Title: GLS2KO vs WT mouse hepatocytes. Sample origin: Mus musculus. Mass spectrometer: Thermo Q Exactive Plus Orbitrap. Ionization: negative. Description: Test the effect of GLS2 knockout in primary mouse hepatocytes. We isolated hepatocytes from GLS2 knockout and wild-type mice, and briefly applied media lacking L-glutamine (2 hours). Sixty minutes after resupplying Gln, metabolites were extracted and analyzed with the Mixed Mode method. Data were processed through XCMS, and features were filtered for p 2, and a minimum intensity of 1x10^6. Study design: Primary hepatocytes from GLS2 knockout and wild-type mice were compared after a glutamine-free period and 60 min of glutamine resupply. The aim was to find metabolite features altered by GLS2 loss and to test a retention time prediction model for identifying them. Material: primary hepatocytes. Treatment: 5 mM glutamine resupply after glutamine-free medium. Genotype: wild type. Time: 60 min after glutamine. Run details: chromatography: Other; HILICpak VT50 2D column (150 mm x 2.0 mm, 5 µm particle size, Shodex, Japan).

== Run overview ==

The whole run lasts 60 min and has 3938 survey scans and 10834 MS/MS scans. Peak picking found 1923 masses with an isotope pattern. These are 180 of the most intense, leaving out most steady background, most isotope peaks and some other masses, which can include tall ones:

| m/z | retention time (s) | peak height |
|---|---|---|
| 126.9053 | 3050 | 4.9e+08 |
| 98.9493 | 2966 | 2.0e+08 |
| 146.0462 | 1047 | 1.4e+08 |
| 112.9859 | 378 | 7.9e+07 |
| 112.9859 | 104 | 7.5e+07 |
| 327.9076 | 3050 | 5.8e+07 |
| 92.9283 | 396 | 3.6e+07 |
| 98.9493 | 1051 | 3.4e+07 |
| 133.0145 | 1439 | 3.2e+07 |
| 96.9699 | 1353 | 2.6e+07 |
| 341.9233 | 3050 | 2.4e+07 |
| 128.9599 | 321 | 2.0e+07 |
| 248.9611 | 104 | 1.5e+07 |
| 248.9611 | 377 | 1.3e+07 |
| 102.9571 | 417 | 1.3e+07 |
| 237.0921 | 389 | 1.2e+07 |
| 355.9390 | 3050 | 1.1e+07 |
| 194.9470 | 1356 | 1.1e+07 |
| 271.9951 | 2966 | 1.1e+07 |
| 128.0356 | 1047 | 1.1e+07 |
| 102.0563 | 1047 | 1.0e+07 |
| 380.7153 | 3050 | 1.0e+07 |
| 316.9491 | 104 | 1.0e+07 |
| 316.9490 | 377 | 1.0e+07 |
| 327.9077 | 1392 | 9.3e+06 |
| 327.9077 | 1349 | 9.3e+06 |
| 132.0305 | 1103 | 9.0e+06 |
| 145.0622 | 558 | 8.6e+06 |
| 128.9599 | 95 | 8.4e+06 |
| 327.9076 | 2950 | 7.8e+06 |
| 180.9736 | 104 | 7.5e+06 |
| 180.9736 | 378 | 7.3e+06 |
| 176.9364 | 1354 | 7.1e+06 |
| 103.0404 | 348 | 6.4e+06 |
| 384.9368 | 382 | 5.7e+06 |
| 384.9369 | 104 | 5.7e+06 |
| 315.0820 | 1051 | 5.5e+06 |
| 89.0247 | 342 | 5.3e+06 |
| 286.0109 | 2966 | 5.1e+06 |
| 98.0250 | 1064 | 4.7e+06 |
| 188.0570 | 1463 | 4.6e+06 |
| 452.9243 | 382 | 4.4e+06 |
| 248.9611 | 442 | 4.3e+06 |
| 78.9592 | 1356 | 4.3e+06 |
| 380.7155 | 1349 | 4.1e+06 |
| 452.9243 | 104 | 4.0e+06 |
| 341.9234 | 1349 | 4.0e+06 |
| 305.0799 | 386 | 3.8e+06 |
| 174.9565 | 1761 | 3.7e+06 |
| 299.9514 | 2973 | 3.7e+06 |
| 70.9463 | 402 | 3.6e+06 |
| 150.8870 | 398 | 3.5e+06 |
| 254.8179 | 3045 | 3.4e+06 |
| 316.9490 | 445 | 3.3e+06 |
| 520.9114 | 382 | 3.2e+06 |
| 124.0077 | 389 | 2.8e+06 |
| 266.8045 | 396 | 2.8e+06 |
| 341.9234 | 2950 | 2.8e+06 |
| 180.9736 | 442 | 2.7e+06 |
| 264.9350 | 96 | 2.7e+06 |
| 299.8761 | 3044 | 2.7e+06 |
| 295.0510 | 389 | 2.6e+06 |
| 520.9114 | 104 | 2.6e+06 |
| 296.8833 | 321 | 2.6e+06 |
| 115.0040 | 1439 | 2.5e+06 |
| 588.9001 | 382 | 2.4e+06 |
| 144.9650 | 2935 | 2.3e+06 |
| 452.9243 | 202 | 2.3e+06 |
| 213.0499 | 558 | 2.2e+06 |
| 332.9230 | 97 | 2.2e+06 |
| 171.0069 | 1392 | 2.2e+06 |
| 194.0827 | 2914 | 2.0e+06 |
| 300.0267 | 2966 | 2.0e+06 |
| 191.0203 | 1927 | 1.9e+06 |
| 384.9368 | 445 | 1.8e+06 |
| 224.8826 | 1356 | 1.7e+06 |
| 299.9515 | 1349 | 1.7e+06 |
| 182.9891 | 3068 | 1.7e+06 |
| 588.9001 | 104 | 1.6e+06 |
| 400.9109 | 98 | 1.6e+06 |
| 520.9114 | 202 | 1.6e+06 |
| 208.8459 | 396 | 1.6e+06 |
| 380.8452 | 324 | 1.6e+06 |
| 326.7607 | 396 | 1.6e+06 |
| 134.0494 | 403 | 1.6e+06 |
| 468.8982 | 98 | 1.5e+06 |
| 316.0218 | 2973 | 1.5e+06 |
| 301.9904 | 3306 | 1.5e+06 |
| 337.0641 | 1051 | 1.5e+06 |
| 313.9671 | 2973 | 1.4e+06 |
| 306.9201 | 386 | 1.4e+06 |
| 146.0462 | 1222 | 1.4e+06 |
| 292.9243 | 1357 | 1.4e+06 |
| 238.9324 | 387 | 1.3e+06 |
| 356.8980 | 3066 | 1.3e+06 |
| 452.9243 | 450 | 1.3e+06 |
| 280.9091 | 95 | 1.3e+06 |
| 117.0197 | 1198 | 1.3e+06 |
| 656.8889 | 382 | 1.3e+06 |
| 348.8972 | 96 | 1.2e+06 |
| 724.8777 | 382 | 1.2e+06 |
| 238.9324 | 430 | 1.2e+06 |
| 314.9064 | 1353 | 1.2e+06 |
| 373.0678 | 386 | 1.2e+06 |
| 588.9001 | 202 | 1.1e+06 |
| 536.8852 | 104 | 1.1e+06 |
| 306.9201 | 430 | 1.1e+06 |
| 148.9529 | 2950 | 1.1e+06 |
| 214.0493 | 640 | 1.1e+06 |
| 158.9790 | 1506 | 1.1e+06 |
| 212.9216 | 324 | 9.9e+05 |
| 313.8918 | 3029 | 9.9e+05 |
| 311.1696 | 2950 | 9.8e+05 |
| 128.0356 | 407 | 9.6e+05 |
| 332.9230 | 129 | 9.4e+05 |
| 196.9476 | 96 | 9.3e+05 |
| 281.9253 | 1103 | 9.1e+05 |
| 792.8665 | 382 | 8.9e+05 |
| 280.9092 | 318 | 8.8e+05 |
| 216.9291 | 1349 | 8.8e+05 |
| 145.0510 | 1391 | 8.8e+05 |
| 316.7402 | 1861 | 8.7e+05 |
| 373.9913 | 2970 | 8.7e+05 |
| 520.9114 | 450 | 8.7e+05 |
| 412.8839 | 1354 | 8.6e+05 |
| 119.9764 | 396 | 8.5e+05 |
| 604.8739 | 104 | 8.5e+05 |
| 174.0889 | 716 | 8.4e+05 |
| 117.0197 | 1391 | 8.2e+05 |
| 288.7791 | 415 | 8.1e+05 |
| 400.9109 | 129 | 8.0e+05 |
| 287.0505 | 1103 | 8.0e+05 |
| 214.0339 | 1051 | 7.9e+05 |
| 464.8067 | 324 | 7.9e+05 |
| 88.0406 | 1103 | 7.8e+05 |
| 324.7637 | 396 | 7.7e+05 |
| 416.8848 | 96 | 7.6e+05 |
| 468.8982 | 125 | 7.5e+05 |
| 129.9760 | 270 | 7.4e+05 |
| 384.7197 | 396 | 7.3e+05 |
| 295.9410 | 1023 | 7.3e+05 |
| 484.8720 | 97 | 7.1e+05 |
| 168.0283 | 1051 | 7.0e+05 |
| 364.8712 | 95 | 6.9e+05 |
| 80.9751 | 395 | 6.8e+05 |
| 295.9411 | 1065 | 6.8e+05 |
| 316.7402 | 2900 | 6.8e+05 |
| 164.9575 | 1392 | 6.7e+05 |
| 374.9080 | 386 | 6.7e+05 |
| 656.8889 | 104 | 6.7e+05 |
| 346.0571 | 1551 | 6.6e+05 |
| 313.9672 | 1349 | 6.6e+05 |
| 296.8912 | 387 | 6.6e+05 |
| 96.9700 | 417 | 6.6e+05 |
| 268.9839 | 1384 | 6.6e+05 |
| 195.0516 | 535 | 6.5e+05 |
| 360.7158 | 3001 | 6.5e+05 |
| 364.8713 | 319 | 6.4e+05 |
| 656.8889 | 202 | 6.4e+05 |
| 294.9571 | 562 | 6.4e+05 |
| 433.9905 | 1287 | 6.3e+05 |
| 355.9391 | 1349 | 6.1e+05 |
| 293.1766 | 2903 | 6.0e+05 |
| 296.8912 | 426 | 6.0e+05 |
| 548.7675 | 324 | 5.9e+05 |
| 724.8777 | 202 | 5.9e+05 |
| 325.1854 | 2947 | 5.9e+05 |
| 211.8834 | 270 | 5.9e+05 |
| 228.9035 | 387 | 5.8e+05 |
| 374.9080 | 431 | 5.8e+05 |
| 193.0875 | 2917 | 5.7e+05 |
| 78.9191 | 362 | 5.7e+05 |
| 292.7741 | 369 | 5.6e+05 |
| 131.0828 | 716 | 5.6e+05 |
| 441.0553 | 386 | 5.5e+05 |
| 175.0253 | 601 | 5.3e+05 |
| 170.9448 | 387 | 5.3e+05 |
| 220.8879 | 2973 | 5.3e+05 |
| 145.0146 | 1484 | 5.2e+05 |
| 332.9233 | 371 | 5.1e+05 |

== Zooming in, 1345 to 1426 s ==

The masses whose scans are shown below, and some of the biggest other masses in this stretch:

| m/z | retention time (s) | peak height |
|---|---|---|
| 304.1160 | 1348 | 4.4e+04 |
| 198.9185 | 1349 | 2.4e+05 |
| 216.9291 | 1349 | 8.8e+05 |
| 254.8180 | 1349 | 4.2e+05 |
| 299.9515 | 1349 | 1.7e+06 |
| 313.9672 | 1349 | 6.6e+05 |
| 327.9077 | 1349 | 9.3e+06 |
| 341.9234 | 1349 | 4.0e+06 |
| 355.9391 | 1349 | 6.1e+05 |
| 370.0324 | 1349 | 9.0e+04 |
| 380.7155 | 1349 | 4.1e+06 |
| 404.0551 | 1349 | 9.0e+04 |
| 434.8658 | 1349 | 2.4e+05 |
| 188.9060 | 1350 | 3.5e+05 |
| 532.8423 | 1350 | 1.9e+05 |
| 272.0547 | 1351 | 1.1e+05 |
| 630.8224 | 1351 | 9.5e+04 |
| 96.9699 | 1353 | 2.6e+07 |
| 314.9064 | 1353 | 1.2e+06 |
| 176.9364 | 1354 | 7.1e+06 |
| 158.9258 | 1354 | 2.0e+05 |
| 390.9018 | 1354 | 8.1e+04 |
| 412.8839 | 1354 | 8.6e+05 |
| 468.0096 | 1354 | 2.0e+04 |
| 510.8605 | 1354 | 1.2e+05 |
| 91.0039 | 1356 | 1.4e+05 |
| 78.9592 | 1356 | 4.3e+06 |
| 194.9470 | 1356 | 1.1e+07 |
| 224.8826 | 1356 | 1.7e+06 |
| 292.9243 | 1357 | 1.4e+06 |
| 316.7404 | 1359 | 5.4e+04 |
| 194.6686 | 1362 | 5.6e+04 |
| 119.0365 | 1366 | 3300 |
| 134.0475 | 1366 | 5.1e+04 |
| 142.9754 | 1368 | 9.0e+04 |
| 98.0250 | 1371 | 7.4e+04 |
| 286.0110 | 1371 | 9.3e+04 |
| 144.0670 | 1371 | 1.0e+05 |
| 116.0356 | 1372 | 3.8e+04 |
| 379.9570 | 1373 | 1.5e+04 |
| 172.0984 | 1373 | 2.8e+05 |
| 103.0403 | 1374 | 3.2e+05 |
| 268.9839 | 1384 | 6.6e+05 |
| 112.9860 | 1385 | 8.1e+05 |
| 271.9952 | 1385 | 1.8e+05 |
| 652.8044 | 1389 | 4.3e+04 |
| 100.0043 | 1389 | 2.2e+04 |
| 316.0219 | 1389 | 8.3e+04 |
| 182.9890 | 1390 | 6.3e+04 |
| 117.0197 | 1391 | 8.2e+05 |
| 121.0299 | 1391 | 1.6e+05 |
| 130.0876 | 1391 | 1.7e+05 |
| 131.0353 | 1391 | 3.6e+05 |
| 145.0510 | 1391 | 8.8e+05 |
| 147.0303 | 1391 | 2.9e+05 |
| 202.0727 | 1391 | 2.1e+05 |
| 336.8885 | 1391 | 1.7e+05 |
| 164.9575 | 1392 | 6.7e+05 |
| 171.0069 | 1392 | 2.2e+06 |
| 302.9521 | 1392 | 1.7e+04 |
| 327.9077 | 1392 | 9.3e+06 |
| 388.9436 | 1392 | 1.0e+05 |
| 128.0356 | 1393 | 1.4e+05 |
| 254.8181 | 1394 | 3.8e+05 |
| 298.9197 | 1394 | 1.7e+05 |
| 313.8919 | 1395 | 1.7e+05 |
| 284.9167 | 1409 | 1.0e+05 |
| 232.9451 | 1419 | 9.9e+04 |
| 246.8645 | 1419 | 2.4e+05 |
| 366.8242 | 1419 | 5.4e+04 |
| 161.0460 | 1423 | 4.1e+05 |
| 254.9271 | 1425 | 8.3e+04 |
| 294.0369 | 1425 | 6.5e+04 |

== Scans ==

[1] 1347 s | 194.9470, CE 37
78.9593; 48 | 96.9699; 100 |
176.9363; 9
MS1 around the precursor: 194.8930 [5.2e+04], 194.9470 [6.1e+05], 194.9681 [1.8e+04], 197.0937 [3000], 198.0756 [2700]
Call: Likely inorganic or metal-containing ion. Confidence 0.80.

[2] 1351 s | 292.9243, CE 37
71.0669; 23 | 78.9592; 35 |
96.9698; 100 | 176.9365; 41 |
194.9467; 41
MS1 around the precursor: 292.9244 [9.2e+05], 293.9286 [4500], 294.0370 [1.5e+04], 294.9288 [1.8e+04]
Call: Likely inorganic or metal-containing ion. Confidence 0.80.

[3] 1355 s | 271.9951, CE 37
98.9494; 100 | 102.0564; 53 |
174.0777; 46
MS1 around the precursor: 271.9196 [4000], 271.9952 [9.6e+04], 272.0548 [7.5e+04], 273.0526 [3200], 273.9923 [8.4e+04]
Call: Not annotated.

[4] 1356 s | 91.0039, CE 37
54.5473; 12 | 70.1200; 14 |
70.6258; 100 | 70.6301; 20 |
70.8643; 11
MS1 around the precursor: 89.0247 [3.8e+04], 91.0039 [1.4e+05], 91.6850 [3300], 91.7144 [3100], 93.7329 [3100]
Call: Best ion formula, uncertain: C2H3O4-. This ion alone may not settle the call. Some main peaks are unassigned, so the spectrum may be mixed.

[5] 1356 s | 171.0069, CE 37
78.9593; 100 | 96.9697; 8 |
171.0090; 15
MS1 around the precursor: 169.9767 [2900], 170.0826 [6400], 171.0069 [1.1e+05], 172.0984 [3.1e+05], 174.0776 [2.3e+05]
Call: Ion C3H8O6P-, likely [M-H]- of C3H9O6P; structure open. Confidence 0.96.
Peaks:
171.0090 = C3H8O6P- precursor
96.9697 = H2O4P- (C3H6O2 lost)
78.9593 = O3P- (C3H8O3 lost)
Candidates for C3H9O6P [M-H]-, with the chance of each:
27% Glycerol 3-phosphate, O=P(O)(O)OCC(O)CO
23% Glycerol 2-phosphate, O=P(O)(O)OC(CO)CO
50% other

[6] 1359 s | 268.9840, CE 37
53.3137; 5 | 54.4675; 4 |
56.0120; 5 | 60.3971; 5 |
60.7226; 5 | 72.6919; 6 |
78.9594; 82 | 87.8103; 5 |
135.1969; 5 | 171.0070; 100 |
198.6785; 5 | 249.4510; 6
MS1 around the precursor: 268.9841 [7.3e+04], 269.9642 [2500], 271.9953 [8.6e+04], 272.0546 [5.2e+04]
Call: The ion is C3H11O10P2-. Confidence 0.93.
Peaks:
171.0070 = C3H8O6P- (H3PO4 lost)
78.9594 = O3P-

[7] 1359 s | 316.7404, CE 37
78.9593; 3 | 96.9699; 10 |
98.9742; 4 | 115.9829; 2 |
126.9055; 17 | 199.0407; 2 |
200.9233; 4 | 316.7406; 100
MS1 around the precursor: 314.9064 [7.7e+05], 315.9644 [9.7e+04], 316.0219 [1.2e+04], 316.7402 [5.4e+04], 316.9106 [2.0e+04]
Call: Likely inorganic or metal-containing ion. Confidence 0.80.

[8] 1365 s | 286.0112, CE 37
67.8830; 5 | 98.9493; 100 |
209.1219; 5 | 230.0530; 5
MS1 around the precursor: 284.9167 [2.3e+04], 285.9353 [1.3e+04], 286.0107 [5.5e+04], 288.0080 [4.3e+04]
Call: Likely inorganic or metal-containing ion. Confidence 0.65.

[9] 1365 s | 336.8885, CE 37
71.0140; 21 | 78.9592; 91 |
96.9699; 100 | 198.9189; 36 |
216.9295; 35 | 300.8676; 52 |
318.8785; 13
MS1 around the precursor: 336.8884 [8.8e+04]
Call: Likely inorganic or metal-containing ion. Confidence 0.80.

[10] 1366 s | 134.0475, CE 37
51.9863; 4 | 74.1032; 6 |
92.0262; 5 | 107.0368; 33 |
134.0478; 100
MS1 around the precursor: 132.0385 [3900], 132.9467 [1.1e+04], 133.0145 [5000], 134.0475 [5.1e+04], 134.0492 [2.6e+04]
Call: Tentatively Adenine, Nc1nc[nH]c2ncnc1-2 (C5H5N5, [M-H]-). Confidence 0.66.
Peaks:
134.0478 = C5H4N5- precursor
107.0368 = C4H3N4- (HCN lost)
92.0262 = C4H2N3- (CH2N2 lost)
Candidates for C5H5N5 [M-H]-, with the chance of each:
66% Adenine, Nc1nc[nH]c2ncnc1-2
6% 3H-imidazo[4,5-b]pyrazin-5-amine, Nc1cnc2nc[nH]c2n1
6% 2-Aminopurine, Nc1ncc2[nH]cnc2n1
22% other

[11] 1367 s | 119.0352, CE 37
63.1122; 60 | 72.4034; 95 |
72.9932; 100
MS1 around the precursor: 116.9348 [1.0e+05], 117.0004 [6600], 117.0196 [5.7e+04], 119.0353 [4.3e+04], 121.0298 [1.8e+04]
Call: The ion is C4H7O4-. A better scan would help confirm this. Some main peaks are unassigned, so the spectrum may be mixed.

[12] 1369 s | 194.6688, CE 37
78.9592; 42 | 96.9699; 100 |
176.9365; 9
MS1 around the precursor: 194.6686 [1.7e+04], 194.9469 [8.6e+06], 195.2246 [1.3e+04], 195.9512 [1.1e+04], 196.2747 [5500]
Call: Likely inorganic or metal-containing ion. Confidence 0.80. The spectrum may be mixed.

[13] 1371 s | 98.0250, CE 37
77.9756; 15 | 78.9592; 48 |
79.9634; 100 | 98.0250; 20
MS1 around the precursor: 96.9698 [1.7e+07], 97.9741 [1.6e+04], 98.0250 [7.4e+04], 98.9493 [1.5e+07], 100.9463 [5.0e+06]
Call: Best ion formula, uncertain: C4H4NO2-. Some main peaks are unassigned, so the spectrum may be mixed.

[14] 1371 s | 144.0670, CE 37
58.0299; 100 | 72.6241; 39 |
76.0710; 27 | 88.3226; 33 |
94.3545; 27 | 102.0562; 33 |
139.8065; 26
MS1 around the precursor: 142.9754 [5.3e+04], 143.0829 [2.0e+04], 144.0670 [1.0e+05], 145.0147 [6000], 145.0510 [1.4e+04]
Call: Ion C6H10NO3-, likely [M-H]- of C6H11NO3; structure open. Some main peaks are unassigned, so the spectrum may be mixed.

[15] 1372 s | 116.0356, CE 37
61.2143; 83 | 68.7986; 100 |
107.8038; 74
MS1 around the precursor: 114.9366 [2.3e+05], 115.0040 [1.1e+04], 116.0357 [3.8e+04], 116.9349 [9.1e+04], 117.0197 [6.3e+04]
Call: Best ion formula, uncertain: C4H6NO3-. This ion alone may not settle the call. Some main peaks are unassigned, so the spectrum may be mixed.

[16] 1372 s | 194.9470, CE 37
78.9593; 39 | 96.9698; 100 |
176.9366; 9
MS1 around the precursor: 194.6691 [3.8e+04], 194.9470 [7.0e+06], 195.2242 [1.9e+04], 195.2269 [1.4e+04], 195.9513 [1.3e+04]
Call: Likely inorganic or metal-containing ion. Confidence 0.80.

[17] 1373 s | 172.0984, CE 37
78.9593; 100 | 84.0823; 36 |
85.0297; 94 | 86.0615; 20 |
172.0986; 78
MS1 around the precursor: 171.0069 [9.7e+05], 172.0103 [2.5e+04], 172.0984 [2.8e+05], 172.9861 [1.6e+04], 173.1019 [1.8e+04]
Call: The ion is C8H14NO3-. Confidence 0.99.
Peaks:
172.0986 = C8H14NO3- precursor
86.0615 = C4H8NO- (C4H6O2 lost)
85.0297 = C4H5O2- (C4H9NO lost)
84.0823 = C5H10N- (C3H4O3 lost)

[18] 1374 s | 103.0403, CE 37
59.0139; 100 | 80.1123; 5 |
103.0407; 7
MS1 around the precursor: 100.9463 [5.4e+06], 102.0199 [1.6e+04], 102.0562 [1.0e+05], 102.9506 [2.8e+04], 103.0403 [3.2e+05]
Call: The ion is C4H7O3-. A better scan would help confirm this. Confidence 0.98.
Peaks:
103.0407 = C4H7O3- precursor
59.0139 = C2H3O2- (C2H4O lost)

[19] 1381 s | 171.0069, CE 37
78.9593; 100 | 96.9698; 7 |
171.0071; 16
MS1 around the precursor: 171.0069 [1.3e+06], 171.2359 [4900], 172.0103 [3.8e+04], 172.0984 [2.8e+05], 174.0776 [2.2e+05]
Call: Tentatively Glycerol 3-phosphate, O=P(O)(O)OCC(O)CO (C3H9O6P, [M-H]-). Confidence 0.53.
Peaks:
171.0071 = C3H8O6P- precursor
96.9698 = H2O4P- (C3H6O2 lost)
78.9593 = O3P- (C3H8O3 lost)
Candidates for C3H9O6P [M-H]-, with the chance of each:
53% Glycerol 3-phosphate, O=P(O)(O)OCC(O)CO
23% Glycerol 2-phosphate, O=P(O)(O)OC(CO)CO
24% other

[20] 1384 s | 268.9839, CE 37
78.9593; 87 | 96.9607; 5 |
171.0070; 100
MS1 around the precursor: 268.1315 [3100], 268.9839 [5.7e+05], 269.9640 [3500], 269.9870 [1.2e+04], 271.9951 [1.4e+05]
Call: Likely inorganic or metal-containing ion. Confidence 0.80.

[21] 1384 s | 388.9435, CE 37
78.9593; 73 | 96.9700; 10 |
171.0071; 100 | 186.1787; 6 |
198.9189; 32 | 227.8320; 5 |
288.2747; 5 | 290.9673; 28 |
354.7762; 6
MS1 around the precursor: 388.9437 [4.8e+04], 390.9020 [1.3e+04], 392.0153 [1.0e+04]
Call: Likely inorganic or metal-containing ion. Confidence 0.80.

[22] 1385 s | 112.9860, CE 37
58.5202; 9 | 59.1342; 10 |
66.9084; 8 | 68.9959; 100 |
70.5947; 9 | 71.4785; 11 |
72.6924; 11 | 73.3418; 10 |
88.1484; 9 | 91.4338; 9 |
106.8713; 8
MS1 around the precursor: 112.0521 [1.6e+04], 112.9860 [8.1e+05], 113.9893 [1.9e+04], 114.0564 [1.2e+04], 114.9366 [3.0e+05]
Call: Tentatively Trifluoroacetic acid, O=C(O)C(F)(F)F (C2HF3O2, [M-H]-). Confidence 0.51. Class: Carboxylic acids and derivatives.
Peaks:
68.9959 = CF3- (CO2 lost)
Candidates for C2HF3O2 [M-H]-, with the chance of each:
51% Trifluoroacetic acid, O=C(O)C(F)(F)F
10% 2,2-difluoro-2-hydroxyacetyl fluoride, O=C(F)C(O)(F)F
5% 3,3,4-trifluorodioxetane, FC1OOC1(F)F
34% other

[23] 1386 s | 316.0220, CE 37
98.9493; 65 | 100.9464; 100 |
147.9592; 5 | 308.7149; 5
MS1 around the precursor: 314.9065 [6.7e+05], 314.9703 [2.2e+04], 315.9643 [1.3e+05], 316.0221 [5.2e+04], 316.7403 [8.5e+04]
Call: Likely inorganic or metal-containing ion. Confidence 0.65. The spectrum may be mixed.

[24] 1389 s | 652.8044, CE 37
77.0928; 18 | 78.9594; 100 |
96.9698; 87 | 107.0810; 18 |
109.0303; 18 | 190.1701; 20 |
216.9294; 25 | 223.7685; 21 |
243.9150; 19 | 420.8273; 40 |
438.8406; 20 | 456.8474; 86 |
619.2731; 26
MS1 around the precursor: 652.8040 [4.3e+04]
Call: Likely inorganic or metal-containing ion. Confidence 0.65.

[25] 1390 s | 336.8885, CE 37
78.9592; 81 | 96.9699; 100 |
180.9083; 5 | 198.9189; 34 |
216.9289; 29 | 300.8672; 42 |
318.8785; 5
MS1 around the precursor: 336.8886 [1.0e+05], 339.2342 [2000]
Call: Likely inorganic or metal-containing ion. Confidence 0.80.

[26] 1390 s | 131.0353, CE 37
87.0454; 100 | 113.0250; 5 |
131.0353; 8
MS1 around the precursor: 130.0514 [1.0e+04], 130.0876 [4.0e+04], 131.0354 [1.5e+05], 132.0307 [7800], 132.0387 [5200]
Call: Ion C5H7O4-, likely [M-H]- of C5H8O4; structure open. Confidence 0.99.
Peaks:
131.0353 = C5H7O4- precursor
113.0250 = C5H5O3- (H2O lost)
87.0454 = C4H7O2- (CO2 lost)
Candidates for C5H8O4 [M-H]-, with the chance of each:
37% Glutaric acid, O=C(O)CCCC(=O)O
7% 2-hydroxy-2-methyl-3-oxobutanoic acid, CC(=O)C(C)(O)C(=O)O
56% other

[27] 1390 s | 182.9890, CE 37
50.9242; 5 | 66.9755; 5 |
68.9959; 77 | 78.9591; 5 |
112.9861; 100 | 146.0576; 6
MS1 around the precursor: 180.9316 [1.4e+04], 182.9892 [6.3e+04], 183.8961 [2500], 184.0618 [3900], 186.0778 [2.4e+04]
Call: Best ion formula, uncertain: C3HF6O2-. Confidence 0.81.
Peaks:
112.9861 = C2F3O2- (CHF3 lost)
68.9959 = CF3- (C2HF3O2 lost)

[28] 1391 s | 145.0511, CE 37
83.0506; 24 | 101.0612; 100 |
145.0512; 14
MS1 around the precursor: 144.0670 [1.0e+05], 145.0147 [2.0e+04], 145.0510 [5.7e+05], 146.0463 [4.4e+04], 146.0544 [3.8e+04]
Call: The ion is C6H9O4-. Confidence 1.00. Class: Fatty Acyls.
Peaks:
145.0512 = C6H9O4- precursor
101.0612 = C5H9O2- (CO2 lost)
83.0506 = C5H7O- (CH2O3 lost)

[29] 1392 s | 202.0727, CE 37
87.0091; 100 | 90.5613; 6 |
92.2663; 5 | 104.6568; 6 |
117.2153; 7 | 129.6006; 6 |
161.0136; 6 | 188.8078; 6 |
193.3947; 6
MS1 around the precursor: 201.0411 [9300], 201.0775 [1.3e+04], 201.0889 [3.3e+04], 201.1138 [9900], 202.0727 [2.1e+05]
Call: The ion is C8H12NO5-. Confidence 0.98.
Peaks:
87.0091 = C3H3O3- (C5H9NO2 lost)

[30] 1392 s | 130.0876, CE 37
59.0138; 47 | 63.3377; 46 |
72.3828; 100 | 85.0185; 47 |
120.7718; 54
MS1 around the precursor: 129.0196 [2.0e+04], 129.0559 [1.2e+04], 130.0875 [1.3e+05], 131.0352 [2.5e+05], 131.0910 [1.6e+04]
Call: Best ion formula, uncertain: C6H12NO2-. A better scan would help confirm this. Some main peaks are unassigned, so the spectrum may be mixed.

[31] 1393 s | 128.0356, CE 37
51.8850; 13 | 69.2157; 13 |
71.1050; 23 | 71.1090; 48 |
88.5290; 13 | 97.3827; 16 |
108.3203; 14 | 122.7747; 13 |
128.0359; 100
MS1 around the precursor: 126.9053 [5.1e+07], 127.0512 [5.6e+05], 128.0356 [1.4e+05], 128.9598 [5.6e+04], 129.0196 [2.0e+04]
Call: Best ion formula, uncertain: C5H6NO3-. A better scan would help confirm this. Some main peaks are unassigned, so the spectrum may be mixed.

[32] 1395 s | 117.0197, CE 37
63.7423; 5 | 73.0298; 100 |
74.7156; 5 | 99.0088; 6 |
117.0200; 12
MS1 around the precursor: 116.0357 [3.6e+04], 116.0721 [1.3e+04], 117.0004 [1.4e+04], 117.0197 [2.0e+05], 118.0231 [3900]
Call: The ion is C4H5O4-. Confidence 1.00.
Peaks:
117.0200 = C4H5O4- precursor
99.0088 = C4H3O3- (H2O lost)
73.0298 = C3H5O2- (CO2 lost)

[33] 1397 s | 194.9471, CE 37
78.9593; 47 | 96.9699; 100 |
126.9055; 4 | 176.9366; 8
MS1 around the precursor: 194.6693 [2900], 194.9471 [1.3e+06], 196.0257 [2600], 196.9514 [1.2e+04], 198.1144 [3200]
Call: Likely inorganic or metal-containing ion. Confidence 0.80.

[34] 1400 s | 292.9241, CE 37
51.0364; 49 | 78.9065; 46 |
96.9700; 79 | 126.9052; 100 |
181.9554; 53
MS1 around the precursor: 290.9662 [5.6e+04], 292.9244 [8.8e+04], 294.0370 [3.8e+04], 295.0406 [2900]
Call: Likely inorganic or metal-containing ion. Confidence 0.65.

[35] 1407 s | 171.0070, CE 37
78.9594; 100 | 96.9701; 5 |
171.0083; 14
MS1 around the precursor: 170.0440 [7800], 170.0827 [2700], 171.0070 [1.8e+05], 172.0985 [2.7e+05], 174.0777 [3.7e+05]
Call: Tentatively Glycerol 3-phosphate, O=P(O)(O)OCC(O)CO (C3H9O6P, [M-H]-). Confidence 0.53.
Peaks:
171.0083 = C3H8O6P- precursor
96.9701 = H2O4P- (C3H6O2 lost)
78.9594 = O3P- (C3H8O3 lost)
Candidates for C3H9O6P [M-H]-, with the chance of each:
53% Glycerol 3-phosphate, O=P(O)(O)OCC(O)CO
23% Glycerol 2-phosphate, O=P(O)(O)OC(CO)CO
24% other

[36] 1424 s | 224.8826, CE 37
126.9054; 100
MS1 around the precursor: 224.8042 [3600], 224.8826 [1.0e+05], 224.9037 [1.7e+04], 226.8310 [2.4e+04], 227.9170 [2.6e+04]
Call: Likely inorganic or metal-containing ion. Confidence 0.65.

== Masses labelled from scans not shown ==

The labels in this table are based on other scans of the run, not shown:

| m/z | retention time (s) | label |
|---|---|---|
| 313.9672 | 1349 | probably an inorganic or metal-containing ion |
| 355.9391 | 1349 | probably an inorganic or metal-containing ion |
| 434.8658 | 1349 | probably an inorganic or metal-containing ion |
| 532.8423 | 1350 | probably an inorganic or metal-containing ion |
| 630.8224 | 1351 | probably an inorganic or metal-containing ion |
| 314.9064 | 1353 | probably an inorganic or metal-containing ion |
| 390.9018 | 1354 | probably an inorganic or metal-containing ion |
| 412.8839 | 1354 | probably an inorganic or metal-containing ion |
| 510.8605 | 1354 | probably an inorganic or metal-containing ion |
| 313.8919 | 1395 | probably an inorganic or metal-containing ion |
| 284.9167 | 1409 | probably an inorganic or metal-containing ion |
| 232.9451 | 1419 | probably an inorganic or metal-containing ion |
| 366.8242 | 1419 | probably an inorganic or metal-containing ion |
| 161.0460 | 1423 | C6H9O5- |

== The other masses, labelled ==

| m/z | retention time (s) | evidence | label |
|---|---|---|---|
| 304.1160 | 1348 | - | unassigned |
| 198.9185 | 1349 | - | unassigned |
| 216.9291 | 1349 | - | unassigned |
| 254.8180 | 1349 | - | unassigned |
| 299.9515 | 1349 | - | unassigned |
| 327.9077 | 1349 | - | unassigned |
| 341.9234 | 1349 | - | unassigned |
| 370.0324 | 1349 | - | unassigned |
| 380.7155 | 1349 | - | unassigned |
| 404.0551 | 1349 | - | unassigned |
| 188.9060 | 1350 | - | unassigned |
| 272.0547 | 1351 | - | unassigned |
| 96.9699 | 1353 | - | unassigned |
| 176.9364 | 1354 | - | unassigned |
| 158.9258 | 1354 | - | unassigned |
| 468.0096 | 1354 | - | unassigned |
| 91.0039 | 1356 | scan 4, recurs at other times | tentatively C2H3O4- (the spectrum may be mixed) (perhaps background, or a peak's tail) |
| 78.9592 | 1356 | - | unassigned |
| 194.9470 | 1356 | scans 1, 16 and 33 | probably an inorganic or metal-containing ion |
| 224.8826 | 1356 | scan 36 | probably an inorganic or metal-containing ion |
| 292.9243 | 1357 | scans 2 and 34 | probably an inorganic or metal-containing ion |
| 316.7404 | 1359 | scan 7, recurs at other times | probably an inorganic or metal-containing ion (perhaps background, or a peak's tail) |
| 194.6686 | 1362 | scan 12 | probably an inorganic or metal-containing ion |
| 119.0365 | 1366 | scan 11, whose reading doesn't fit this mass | unassigned |
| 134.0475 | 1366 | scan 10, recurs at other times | tentatively Adenine, C5H5N5 [M-H]- (perhaps background, or a peak's tail) |
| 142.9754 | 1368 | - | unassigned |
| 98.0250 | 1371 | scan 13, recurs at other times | tentatively C4H4NO2- (the spectrum may be mixed) (perhaps background, or a peak's tail) |
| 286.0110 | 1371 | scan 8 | probably an inorganic or metal-containing ion |
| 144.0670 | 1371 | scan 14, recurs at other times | probably C6H11NO3 [M-H]- (the spectrum may be mixed) (perhaps background, or a peak's tail) |
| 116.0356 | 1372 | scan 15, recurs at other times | tentatively C4H6NO3- (the spectrum may be mixed) (perhaps background, or a peak's tail) |
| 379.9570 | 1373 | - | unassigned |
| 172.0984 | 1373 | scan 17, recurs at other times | C8H14NO3- (perhaps background, or a peak's tail) |
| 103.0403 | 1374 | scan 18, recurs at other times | probably C4H7O3- (perhaps background, or a peak's tail) |
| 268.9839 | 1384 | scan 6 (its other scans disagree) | C3H11O10P2- |
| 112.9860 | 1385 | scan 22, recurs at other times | tentatively Trifluoroacetic acid, C2HF3O2 [M-H]-, usually a lab contaminant (perhaps background, or a peak's tail) |
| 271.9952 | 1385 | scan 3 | unassigned |
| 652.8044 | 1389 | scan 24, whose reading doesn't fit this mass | unassigned |
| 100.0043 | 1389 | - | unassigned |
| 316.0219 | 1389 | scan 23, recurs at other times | probably an inorganic or metal-containing ion (perhaps background, or a peak's tail) |
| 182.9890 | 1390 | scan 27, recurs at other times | tentatively C3HF6O2- (perhaps background, or a peak's tail) |
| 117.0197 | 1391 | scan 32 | C4H5O4- |
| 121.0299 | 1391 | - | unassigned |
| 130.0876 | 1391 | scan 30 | tentatively C6H12NO2- (the spectrum may be mixed) |
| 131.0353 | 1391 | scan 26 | probably C5H8O4 [M-H]- |
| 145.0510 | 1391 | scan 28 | C6H9O4- |
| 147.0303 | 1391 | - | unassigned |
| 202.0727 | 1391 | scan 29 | C8H12NO5- |
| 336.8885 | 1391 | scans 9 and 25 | probably an inorganic or metal-containing ion |
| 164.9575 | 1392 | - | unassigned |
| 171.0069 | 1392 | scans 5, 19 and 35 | tentatively Glycerol 3-phosphate, C3H9O6P [M-H]- |
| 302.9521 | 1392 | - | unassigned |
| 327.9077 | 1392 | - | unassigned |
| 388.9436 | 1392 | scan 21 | probably an inorganic or metal-containing ion |
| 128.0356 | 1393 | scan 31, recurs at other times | tentatively C5H6NO3- (the spectrum may be mixed) (perhaps background, or a peak's tail) |
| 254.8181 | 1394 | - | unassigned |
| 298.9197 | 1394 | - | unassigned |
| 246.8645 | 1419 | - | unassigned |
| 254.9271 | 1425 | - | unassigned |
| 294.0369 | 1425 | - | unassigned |